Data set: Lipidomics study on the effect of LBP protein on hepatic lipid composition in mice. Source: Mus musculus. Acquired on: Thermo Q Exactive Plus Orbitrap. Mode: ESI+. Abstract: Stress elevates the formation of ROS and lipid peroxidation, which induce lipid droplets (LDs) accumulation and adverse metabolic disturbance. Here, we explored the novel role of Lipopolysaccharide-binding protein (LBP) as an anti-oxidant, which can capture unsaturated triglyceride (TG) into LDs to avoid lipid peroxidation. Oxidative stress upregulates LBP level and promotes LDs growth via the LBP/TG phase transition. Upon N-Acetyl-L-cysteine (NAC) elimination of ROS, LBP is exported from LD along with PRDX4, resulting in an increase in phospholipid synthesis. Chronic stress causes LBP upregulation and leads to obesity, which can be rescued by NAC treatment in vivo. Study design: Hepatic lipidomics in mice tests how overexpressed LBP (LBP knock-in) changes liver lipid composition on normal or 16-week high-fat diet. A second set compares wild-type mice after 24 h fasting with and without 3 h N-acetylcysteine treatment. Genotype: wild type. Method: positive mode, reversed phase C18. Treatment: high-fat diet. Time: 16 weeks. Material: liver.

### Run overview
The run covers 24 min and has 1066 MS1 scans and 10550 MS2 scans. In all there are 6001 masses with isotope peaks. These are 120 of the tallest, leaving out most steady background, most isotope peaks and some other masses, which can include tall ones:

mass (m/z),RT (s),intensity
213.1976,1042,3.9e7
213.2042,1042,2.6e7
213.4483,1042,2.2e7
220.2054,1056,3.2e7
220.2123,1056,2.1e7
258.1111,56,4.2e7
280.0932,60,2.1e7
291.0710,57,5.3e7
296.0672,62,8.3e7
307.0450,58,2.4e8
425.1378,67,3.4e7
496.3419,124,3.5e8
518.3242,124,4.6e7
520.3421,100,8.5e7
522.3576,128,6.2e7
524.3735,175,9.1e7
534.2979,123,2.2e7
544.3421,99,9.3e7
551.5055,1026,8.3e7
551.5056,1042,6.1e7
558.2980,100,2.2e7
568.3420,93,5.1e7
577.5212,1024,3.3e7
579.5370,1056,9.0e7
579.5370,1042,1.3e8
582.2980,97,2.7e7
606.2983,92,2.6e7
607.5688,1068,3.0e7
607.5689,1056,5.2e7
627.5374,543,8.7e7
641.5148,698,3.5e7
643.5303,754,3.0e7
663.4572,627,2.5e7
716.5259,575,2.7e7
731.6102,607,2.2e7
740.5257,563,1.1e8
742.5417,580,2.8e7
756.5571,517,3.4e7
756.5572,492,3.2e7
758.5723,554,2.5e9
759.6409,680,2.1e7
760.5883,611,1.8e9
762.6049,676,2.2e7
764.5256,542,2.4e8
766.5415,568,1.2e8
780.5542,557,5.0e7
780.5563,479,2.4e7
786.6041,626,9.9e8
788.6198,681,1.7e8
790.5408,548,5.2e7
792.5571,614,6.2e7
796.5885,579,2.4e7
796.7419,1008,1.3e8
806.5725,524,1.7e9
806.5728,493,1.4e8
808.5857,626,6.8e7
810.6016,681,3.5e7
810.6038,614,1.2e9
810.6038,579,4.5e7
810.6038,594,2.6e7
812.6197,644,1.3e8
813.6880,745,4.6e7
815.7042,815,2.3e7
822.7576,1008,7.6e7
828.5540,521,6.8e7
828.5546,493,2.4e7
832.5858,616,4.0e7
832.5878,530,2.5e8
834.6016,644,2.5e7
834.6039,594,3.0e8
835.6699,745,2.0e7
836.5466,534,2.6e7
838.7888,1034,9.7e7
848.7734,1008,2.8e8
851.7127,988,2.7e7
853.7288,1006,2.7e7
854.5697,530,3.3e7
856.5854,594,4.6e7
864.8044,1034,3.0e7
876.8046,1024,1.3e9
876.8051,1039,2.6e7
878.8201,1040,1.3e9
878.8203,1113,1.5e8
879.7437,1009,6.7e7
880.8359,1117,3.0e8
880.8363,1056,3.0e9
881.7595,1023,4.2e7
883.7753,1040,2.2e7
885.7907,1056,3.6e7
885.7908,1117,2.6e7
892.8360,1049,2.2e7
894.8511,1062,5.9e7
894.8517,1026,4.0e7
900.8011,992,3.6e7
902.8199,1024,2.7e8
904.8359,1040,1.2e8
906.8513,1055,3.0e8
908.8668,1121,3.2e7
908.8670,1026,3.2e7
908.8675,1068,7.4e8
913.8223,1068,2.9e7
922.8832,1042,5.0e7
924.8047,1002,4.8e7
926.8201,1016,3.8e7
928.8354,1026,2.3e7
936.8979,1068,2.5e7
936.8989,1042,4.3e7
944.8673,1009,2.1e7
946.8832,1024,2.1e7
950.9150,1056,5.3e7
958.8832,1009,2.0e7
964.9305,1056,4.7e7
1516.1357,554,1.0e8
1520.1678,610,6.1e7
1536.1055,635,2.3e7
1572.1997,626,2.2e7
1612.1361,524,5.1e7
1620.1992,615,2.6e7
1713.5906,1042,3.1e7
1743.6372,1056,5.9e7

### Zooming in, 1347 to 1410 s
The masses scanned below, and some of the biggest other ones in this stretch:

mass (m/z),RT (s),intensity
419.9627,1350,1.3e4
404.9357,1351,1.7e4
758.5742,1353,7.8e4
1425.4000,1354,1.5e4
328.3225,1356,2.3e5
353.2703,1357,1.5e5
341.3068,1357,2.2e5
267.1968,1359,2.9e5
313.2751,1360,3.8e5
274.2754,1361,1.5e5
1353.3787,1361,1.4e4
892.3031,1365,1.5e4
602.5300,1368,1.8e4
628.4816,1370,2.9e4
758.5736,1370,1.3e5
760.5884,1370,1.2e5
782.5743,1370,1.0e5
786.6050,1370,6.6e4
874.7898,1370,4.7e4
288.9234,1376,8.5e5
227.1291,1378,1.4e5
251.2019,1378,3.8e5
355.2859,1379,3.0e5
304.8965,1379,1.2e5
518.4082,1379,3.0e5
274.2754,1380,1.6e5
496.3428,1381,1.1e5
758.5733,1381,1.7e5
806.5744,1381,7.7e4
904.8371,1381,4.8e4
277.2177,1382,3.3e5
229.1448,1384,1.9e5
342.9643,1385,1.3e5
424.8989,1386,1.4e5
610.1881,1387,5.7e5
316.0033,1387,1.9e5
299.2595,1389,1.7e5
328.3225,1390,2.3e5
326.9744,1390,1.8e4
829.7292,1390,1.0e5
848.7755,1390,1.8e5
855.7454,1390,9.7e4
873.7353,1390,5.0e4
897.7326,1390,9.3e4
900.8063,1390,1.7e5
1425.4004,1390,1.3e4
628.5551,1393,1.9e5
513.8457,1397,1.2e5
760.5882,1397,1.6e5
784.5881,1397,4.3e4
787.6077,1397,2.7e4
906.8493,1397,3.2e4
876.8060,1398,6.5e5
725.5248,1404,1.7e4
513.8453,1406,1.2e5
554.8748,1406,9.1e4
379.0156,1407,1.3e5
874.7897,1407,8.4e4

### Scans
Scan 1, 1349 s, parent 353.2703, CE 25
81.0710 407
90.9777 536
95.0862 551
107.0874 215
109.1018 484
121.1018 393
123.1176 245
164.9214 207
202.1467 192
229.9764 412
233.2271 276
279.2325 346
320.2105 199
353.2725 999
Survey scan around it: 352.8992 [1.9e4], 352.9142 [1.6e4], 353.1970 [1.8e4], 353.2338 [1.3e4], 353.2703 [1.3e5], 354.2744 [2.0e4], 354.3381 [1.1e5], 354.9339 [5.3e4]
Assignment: Tentative composition C21H37O4+.

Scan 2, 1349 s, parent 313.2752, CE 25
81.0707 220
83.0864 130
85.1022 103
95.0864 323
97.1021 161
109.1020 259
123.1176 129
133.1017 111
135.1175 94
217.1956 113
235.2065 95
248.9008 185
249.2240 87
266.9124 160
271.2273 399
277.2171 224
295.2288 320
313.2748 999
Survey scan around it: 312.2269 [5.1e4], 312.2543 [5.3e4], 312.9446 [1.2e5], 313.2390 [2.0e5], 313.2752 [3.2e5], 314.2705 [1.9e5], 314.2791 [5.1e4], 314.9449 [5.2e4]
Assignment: Ion formula C19H37O3+; adduct and structure open. May be an in-source fragment. Confidence 0.99. The spectrum may be mixed.
Peak formulas, by exact mass: 81.0707 C6H9+; 83.0864 C6H11+; 85.1022 C6H13+; 95.0864 C7H11+; 97.1021 C7H13+; 109.1020 C8H13+; 123.1176 C9H15+ (loss of C10H22O3); 133.1017 C10H13+; 135.1175 C10H15+; 235.2065 C16H27O+; 249.2240 C17H29O+; 313.2748 C19H37O3+ (precursor)

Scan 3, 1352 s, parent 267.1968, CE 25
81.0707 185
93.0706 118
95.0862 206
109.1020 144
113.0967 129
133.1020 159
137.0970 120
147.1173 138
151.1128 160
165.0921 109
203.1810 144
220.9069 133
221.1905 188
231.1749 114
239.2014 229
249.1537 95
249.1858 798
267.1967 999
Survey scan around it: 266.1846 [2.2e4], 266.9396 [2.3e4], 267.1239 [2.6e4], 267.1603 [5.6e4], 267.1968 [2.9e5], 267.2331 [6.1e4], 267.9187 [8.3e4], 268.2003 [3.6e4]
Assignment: Ion formula C16H27O3+; adduct and structure open. Confidence 1.00.
Peak formulas, by exact mass: 81.0707 C6H9+ (loss of C10H18O3); 93.0706 C7H9+ (loss of C9H18O3); 95.0862 C7H11+ (loss of C9H16O3); 109.1020 C8H13+ (loss of C8H14O3); 113.0967 C7H13O+ (loss of C9H14O2); 133.1020 C10H13+ (loss of C6H14O3); 137.0970 C9H13O+ (loss of C7H14O2); 147.1173 C11H15+ (loss of C5H12O3); 151.1128 C10H15O+ (loss of C6H12O2); 165.0921 C10H13O2+ (loss of C6H14O); 203.1810 C15H23+ (loss of CH2O2 + H2O); 267.1967 C16H27O3+ (precursor)

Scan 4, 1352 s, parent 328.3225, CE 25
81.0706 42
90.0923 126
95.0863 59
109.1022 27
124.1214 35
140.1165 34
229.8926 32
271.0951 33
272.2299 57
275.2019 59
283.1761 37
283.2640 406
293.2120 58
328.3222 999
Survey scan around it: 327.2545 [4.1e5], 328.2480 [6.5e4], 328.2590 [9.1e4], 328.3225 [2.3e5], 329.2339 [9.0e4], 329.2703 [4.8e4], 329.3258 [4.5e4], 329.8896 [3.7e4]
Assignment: Tentative composition C20H42NO2+. This spectrum alone may not be enough to confirm it. The spectrum may be mixed.

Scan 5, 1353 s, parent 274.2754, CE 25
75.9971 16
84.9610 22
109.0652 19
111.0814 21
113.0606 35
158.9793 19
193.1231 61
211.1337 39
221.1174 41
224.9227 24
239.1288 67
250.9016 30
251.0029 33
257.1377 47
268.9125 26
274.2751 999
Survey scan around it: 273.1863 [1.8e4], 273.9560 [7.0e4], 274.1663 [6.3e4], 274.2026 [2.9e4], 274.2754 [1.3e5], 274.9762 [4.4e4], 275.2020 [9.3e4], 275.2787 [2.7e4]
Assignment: Tentative composition C16H36NO2+. The spectrum may be mixed.

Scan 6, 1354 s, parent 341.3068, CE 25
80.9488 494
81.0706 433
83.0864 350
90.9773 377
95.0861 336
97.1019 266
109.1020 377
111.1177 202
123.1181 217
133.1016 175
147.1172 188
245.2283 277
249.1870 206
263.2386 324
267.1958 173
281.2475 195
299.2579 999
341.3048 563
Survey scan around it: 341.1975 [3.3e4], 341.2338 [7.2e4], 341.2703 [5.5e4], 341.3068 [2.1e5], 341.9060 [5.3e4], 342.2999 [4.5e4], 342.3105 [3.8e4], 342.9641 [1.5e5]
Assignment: By mass alone: 133.1016 C10H13+, 123.1181 C9H15+, 111.1177 C8H15+, 109.1020 C8H13+, 97.1019 C7H13+, 95.0861 C7H11+, 83.0864 C6H11+, 81.0706 C6H9+.

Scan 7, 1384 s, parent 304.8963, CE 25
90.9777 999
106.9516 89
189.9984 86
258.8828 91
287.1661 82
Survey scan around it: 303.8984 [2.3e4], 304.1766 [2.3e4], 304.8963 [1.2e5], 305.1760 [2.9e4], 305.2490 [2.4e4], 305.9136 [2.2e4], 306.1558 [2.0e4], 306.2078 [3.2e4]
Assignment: Reads as inorganic or metal-containing ion. Confidence 0.65.

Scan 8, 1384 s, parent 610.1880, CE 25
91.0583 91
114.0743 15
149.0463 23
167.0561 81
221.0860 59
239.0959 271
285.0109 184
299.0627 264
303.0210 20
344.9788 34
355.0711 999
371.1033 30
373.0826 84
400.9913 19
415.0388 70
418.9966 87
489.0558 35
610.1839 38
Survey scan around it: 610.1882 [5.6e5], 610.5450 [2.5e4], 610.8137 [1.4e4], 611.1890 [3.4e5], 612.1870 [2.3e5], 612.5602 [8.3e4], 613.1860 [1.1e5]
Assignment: Reads as siloxane background ion. Confidence 0.95.

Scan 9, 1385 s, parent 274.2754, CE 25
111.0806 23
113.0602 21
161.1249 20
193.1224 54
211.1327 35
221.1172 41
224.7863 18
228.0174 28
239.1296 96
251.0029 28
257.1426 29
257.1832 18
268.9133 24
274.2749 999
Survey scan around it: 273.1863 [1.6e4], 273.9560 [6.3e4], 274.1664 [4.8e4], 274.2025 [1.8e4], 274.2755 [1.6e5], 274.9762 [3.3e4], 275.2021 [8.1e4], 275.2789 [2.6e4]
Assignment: Tentative composition C16H36NO2+. The spectrum may be mixed.

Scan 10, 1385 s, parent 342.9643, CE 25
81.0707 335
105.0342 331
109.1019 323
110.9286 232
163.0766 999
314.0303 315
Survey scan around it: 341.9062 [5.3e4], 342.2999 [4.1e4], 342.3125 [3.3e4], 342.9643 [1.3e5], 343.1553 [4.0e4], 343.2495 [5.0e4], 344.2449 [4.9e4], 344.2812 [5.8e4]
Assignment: By mass alone: 109.1019 C8H13+, 81.0707 C6H9+. The spectrum may be mixed.

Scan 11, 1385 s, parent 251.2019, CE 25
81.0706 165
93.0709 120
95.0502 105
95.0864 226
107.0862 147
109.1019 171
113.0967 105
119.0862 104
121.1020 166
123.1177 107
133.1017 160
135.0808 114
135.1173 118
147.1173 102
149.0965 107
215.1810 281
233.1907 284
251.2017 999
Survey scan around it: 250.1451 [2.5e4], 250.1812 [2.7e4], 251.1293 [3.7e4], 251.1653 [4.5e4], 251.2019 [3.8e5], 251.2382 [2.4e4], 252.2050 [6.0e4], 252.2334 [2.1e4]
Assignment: Ion formula C16H27O2+; adduct and structure open. Confidence 1.00.
Peak formulas, by exact mass: 81.0706 C6H9+ (loss of C10H18O2); 93.0709 C7H9+ (loss of C9H18O2); 95.0502 C6H7O+ (loss of C10H20O); 95.0864 C7H11+ (loss of C9H16O2); 107.0862 C8H11+ (loss of C8H16O2); 109.1019 C8H13+ (loss of C8H14O2); 113.0967 C7H13O+ (loss of C9H14O); 119.0862 C9H11+ (loss of C7H16O2); 121.1020 C9H13+ (loss of C7H14O2); 123.1177 C9H15+ (loss of C7H12O2); 133.1017 C10H13+ (loss of C6H14O2); 135.0808 C9H11O+ (loss of C7H16O); 135.1173 C10H15+ (loss of C6H12O2); 147.1173 C11H15+ (loss of C5H12O2); 149.0965 C10H13O+ (loss of C6H14O); 215.1810 C16H23+ (loss of 2 H2O); 251.2017 C16H27O2+ (precursor)

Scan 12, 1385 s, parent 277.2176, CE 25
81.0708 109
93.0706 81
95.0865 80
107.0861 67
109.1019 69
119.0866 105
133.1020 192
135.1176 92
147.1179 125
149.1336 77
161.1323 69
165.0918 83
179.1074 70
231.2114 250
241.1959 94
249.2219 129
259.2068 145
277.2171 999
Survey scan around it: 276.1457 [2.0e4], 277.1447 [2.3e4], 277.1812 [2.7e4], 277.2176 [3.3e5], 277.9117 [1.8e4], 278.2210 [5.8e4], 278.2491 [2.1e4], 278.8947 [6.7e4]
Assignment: Ion formula C18H29O2+; adduct and structure open. Confidence 1.00.
Peak formulas, by exact mass: 81.0708 C6H9+ (loss of C12H20O2); 93.0706 C7H9+ (loss of C11H20O2); 95.0865 C7H11+ (loss of C11H18O2); 107.0861 C8H11+ (loss of C10H18O2); 109.1019 C8H13+ (loss of C10H16O2); 119.0866 C9H11+ (loss of C9H18O2); 133.1020 C10H13+ (loss of C8H16O2); 135.1176 C10H15+ (loss of C8H14O2); 147.1179 C11H15+ (loss of C7H14O2); 149.1336 C11H17+ (loss of C7H12O2); 165.0918 C10H13O2+ (loss of C8H16); 179.1074 C11H15O2+ (loss of C7H14); 259.2068 C18H27O+ (loss of H2O); 277.2171 C18H29O2+ (precursor)

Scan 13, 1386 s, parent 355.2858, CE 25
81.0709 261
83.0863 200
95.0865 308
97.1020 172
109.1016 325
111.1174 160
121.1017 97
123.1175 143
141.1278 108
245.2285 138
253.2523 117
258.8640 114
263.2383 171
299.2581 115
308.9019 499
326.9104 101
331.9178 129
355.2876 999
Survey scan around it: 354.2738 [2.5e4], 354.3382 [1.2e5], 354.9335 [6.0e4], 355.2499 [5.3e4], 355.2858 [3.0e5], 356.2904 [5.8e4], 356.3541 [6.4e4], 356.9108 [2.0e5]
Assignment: Ion formula C21H39O4+; adduct and structure open. May be an in-source fragment. Confidence 0.99.
Peak formulas, by exact mass: 81.0709 C6H9+; 83.0863 C6H11+; 95.0865 C7H11+; 97.1020 C7H13+; 109.1016 C8H13+; 111.1174 C8H15+; 121.1017 C9H13+; 123.1175 C9H15+; 141.1278 C9H17O+; 245.2285 C18H29+; 263.2383 C18H31O+ (loss of C3H8O3); 355.2876 C21H39O4+ (precursor)

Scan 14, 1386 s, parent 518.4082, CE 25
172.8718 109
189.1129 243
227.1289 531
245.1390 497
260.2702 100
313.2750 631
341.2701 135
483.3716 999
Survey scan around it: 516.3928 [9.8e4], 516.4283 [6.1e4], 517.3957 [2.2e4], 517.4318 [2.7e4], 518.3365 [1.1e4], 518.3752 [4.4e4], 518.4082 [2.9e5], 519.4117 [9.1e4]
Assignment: Tentative composition C28H56NO7+.
Peak formulas, by exact mass: 189.1129 C9H17O4+; 227.1289 C12H19O4+; 313.2750 C19H37O3+; 341.2701 C20H37O4+ (loss of C8H19NO3); 483.3716 C28H51O6+ (loss of H2O + NH3)

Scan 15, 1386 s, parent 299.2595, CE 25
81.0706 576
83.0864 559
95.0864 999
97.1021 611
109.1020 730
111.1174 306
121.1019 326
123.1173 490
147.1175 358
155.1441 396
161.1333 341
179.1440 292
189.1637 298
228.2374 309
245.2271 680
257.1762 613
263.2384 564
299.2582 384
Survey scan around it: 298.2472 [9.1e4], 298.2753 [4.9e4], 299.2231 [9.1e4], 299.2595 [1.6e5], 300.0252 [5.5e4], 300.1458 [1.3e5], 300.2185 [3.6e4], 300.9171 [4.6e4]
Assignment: Ion C18H35O3+, likely [M+H]+ of C18H34O3; structure open. Confidence 0.76. The spectrum may be mixed.
Ranked candidates for C18H34O3 [M+H]+: FA 18:1+1O, CCCCCCCCC1OC1CCCCCCCC(=O)O, p=7%; 10-Oxooctadecanoic acid, CCCCCCCCC(=O)CCCCCCCCC(=O)O, p=5%; 12-Oxooctadecanoic acid, CCCCCCC(=O)CCCCCCCCCCC(=O)O, p=4%; something else, p=84%
Peak formulas, by exact mass: 81.0706 C6H9+; 83.0864 C6H11+; 95.0864 C7H11+; 97.1021 C7H13+; 109.1020 C8H13+ (loss of C10H22O3); 111.1174 C8H15+ (loss of C10H20O3); 121.1019 C9H13+; 123.1173 C9H15+ (loss of C9H20O3); 147.1175 C11H15+; 155.1441 C10H19O+ (loss of C8H16O2); 161.1333 C12H17+; 263.2384 C18H31O+ (loss of 2 H2O); 299.2582 C18H35O3+ (precursor)

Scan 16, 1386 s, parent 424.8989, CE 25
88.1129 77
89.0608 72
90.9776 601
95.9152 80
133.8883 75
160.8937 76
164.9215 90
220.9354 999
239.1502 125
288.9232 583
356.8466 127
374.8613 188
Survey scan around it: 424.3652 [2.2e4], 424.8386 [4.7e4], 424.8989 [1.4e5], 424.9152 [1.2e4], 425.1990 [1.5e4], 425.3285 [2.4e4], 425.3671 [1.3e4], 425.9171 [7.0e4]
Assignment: By mass alone: 89.0608 C4H9O2+, 88.1129 C5H14N+.

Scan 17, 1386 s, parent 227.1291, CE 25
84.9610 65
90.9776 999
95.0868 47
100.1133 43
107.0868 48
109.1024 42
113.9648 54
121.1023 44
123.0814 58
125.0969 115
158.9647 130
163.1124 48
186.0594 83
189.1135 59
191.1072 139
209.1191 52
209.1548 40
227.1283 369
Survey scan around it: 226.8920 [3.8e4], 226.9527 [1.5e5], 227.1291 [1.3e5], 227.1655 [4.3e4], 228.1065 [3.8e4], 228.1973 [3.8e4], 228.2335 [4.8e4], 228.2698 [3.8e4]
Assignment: Tentative composition C12H19O4+. May be an in-source fragment. Much of the strong signal is not assigned to this ion. The spectrum may be mixed.

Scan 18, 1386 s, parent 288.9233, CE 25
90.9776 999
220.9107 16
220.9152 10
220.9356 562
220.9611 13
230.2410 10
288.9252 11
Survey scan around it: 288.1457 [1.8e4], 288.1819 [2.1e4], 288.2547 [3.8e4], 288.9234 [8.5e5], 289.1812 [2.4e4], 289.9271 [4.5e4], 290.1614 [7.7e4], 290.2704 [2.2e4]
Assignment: Reads as inorganic or metal-containing ion. Confidence 0.80.

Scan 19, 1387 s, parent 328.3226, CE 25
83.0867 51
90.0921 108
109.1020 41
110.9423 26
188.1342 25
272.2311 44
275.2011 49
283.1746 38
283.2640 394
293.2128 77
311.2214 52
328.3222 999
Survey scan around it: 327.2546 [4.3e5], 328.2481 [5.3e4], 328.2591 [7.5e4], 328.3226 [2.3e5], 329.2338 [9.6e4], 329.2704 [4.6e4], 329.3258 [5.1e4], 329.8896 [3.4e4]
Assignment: Ion formula C20H42NO2+; adduct and structure open. The spectrum may be mixed.

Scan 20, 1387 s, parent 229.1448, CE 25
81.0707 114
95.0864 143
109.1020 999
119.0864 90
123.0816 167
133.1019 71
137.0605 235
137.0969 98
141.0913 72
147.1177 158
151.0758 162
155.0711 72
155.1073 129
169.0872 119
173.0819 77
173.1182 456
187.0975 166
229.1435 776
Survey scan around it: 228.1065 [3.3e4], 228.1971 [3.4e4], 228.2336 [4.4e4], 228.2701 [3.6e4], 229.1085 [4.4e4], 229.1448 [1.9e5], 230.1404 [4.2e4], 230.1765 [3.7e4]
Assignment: Formula candidates: C12H21O4+, score 0.75. Top candidate: [M+H]+ of C12H20O4. Assuming C12H21O4+: assigned product ions: 187.0975 C9H15O4+, 173.1182 C9H17O3+, 173.0819 C8H13O4+, 169.0872 C9H13O3+, 155.1073 C9H15O2+, 155.0711 C8H11O3+, 151.0758 C9H11O2+, 147.1177 C11H15+, 141.0913 C8H13O2+, 137.0969 C9H13O+, 133.1019 C10H13+, 123.0816 C8H11O+, 119.0864 C9H11+, 109.1020 C8H13+, 95.0864 C7H11+, 81.0707 C6H9+. Precursor loses C3H6 to 187.0975.

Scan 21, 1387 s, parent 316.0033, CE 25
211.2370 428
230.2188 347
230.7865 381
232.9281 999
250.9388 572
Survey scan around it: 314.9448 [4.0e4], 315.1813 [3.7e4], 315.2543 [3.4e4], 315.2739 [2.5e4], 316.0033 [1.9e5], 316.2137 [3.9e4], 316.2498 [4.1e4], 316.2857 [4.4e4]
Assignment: Reads as inorganic or metal-containing ion. Confidence 0.65.

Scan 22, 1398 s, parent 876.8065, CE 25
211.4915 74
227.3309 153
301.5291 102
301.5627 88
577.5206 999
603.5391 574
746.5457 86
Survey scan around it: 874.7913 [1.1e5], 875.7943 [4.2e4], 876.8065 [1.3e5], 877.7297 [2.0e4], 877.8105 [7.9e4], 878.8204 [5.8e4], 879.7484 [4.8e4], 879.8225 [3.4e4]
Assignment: Ion formula C55H106NO6+; adduct and structure open. A better scan would help confirm this.

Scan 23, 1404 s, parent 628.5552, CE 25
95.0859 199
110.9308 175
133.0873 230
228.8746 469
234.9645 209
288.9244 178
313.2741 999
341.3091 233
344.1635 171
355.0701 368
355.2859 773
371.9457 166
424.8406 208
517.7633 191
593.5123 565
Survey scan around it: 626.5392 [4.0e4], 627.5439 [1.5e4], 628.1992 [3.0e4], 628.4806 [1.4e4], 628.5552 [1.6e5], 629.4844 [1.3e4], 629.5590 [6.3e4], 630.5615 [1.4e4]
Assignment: Tentative composition C37H74NO6+.

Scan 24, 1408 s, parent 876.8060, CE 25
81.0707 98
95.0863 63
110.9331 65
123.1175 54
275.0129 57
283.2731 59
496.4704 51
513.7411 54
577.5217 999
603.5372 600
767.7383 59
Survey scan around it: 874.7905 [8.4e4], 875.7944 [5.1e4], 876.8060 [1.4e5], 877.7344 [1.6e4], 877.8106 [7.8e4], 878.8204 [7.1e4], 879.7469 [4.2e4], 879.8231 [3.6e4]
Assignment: Level 3: TG 52:2 | C55H102O6 | [M+NH4]+. Only the total of carbons and double bonds is known.
Peak formulas, by exact mass: 81.0707 C6H9+; 95.0863 C7H11+; 123.1175 C9H15+; 577.5217 C37H69O4+; 603.5372 C39H71O4+

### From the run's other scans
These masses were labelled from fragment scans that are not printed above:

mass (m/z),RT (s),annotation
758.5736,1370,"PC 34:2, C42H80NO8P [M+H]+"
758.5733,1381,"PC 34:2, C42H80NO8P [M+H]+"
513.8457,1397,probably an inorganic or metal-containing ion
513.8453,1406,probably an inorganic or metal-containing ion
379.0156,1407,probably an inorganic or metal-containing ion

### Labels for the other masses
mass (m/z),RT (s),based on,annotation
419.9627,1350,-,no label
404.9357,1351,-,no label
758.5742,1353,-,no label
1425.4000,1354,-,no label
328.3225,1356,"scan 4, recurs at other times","tentatively C20H42NO2+ (the spectrum may be mixed) (perhaps background, or a peak's tail)"
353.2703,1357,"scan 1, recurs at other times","tentatively C21H37O4+ (perhaps background, or a peak's tail)"
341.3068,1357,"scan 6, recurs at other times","no label (perhaps background, or a peak's tail)"
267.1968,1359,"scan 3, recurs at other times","C16H27O3+ (perhaps background, or a peak's tail)"
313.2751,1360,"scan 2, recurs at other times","C19H37O3+ (the spectrum may be mixed) (perhaps background, or a peak's tail)"
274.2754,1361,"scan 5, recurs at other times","tentatively C16H36NO2+ (the spectrum may be mixed) (perhaps background, or a peak's tail)"
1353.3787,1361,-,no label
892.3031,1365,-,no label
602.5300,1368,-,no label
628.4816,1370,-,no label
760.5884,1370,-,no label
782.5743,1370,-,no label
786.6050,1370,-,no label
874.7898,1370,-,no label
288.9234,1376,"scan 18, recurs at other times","probably an inorganic or metal-containing ion (perhaps background, or a peak's tail)"
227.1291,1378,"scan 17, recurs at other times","tentatively C12H19O4+ (the spectrum may be mixed) (perhaps background, or a peak's tail)"
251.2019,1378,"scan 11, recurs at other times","C16H27O2+ (perhaps background, or a peak's tail)"
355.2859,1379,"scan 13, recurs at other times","C21H39O4+ (perhaps background, or a peak's tail)"
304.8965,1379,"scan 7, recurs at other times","probably an inorganic or metal-containing ion (perhaps background, or a peak's tail)"
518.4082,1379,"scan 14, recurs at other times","tentatively C28H56NO7+ (perhaps background, or a peak's tail)"
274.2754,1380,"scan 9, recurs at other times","tentatively C16H36NO2+ (the spectrum may be mixed) (perhaps background, or a peak's tail)"
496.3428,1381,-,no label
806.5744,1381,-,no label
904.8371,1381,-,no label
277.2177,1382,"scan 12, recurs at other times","C18H29O2+ (perhaps background, or a peak's tail)"
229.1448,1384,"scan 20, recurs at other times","no label (perhaps background, or a peak's tail)"
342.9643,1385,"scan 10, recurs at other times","no label (perhaps background, or a peak's tail)"
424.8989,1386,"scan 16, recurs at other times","no label (perhaps background, or a peak's tail)"
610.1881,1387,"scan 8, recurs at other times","probably a siloxane background ion (perhaps background, or a peak's tail)"
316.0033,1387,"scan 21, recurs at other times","probably an inorganic or metal-containing ion (perhaps background, or a peak's tail)"
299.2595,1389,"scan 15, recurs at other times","probably C18H34O3 [M+H]+ (the spectrum may be mixed) (perhaps background, or a peak's tail)"
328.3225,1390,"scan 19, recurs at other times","probably C20H42NO2+ (the spectrum may be mixed) (perhaps background, or a peak's tail)"
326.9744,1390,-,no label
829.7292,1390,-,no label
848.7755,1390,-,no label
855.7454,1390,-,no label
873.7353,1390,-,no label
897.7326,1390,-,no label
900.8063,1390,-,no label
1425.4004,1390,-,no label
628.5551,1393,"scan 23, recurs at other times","tentatively C37H74NO6+ (perhaps background, or a peak's tail)"
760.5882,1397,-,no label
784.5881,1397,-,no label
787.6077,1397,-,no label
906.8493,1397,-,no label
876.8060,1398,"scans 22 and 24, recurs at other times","TG 52:2, C55H102O6 [M+NH4]+ (perhaps background, or a peak's tail)"
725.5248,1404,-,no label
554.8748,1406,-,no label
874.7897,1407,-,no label